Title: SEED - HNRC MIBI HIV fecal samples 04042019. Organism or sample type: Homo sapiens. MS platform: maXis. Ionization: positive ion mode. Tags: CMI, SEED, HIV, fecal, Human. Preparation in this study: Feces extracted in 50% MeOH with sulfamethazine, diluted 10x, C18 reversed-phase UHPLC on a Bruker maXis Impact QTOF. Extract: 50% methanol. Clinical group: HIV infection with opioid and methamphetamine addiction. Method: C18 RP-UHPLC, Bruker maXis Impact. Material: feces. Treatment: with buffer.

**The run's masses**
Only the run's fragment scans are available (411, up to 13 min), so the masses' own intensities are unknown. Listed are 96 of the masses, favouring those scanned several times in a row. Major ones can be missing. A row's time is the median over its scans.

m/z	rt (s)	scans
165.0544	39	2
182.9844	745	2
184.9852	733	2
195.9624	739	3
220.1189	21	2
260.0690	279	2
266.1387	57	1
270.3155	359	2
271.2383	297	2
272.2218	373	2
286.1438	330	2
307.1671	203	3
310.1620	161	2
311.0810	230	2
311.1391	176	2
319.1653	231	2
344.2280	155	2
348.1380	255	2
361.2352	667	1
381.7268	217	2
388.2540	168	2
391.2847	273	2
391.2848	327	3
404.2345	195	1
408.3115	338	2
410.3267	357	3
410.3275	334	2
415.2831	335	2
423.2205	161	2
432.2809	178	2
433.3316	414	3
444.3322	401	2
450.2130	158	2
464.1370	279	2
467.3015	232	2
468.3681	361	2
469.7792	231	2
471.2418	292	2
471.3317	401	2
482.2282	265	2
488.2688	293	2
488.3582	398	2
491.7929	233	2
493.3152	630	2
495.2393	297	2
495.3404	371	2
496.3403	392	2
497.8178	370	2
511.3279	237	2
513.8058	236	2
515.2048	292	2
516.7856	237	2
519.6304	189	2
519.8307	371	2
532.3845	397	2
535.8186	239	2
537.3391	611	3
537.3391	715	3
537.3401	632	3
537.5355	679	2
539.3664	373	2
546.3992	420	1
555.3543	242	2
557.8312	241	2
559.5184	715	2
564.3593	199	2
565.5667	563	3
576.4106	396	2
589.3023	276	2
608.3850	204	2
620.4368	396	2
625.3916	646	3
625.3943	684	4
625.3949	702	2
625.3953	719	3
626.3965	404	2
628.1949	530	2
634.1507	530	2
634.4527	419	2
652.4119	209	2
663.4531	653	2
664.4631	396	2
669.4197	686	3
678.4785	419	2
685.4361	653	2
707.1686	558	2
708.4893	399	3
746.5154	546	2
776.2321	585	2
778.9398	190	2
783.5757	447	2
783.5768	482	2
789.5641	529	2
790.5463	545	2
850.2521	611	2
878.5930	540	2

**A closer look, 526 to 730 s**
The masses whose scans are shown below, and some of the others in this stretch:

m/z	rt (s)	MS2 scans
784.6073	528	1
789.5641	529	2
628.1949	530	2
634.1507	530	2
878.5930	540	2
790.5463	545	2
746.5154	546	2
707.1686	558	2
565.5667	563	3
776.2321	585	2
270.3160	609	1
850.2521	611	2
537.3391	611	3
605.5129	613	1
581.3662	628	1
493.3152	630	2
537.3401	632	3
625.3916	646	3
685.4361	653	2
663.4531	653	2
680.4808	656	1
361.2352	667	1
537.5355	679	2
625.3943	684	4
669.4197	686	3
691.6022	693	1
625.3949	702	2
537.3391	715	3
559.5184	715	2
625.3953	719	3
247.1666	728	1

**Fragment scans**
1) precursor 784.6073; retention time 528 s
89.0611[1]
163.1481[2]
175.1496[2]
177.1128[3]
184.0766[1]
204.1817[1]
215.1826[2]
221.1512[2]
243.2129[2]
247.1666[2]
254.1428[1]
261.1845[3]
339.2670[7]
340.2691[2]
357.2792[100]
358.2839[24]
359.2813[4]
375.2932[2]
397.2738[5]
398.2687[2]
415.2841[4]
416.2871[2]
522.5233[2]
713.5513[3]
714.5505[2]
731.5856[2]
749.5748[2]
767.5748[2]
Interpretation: The ion is C48H82NO7+.

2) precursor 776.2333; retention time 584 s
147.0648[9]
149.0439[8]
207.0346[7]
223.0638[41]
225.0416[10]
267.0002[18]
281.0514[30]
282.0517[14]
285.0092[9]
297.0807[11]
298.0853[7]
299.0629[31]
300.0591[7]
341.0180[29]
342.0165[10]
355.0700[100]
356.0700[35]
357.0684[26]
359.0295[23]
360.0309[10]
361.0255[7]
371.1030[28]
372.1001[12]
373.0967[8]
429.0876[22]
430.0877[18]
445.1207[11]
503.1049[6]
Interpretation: Small ions: 149.0439 C5H9O5+, 147.0648 C6H11O4+. No formula scored well. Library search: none.

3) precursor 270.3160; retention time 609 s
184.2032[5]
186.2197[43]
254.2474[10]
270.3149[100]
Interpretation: The ion is C18H40N+. This scan alone may not settle the call.

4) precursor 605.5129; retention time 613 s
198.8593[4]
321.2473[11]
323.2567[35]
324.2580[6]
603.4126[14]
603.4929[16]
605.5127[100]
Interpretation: Best ion formula, uncertain: C36H70NaO5+.

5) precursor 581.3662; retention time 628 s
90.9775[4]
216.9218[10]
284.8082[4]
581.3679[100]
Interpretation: The ion is C30H54NaO9+. This ion alone may not settle the call.

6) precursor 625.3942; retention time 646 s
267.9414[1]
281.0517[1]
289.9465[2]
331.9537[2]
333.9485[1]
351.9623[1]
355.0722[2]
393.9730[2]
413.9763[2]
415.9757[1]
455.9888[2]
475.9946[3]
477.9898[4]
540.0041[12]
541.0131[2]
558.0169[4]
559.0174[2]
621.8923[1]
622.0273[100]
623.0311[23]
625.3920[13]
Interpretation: Best ion formula, uncertain: C34H57O10+. This spectrum alone may not be enough to confirm it. Much of the strong signal is not assigned to this ion.

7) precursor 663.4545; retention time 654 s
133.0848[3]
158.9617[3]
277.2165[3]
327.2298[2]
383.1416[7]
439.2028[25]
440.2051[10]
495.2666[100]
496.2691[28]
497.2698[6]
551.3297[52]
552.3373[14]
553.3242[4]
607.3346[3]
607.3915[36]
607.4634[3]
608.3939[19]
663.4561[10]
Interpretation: The ion is C42H64O4P+.

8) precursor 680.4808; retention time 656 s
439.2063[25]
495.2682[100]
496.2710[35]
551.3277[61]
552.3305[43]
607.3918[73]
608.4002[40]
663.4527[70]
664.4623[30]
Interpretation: Precursor loses NH3 to 663.4527. Best ion formula, uncertain: C42H67NO4P+.

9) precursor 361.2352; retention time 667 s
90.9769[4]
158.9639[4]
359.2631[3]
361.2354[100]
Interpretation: Best ion formula, uncertain: C20H34NaO4+.

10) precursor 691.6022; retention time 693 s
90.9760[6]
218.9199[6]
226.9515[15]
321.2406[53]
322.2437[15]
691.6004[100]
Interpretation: Best ion formula, uncertain: C45H80NaO3+. This scan alone may not settle the call.

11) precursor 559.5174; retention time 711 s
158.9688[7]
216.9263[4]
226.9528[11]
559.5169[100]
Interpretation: Reads as inorganic or metal-containing ion.

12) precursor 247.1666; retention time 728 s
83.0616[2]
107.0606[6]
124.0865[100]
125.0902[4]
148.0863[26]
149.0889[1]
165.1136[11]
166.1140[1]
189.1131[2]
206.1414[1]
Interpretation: Best ion formula, uncertain: C12H19N6+.

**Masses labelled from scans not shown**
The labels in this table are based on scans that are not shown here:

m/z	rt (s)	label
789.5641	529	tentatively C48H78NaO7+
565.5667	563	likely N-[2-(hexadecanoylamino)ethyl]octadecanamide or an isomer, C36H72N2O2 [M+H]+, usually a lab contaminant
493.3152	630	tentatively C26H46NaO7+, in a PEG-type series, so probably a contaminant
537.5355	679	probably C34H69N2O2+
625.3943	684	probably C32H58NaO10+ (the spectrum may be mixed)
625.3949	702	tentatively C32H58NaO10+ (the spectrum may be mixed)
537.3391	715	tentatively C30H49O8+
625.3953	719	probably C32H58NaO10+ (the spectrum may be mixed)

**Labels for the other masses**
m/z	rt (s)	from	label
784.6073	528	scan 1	probably C48H82NO7+
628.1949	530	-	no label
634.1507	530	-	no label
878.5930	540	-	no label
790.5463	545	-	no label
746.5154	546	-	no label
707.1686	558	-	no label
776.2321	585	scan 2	no label
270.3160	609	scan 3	probably C18H40N+
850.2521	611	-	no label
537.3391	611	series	probably a PEG-type polymer or detergent, in a series 44.026 Da apart in neutral mass
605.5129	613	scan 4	tentatively C36H70NaO5+
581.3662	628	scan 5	probably C30H54NaO9+, in a PEG-type series, so probably a contaminant
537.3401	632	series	probably a PEG-type polymer or detergent, in a series 44.026 Da apart in neutral mass
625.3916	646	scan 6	tentatively C34H57O10+ (the spectrum may be mixed), in a PEG-type series, so probably a contaminant
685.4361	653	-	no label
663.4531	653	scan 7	probably C42H64O4P+
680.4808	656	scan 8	tentatively C42H67NO4P+
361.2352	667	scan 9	tentatively C20H34NaO4+
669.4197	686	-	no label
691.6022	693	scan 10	tentatively C45H80NaO3+
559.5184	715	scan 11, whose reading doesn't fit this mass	no label
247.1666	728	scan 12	tentatively C12H19N6+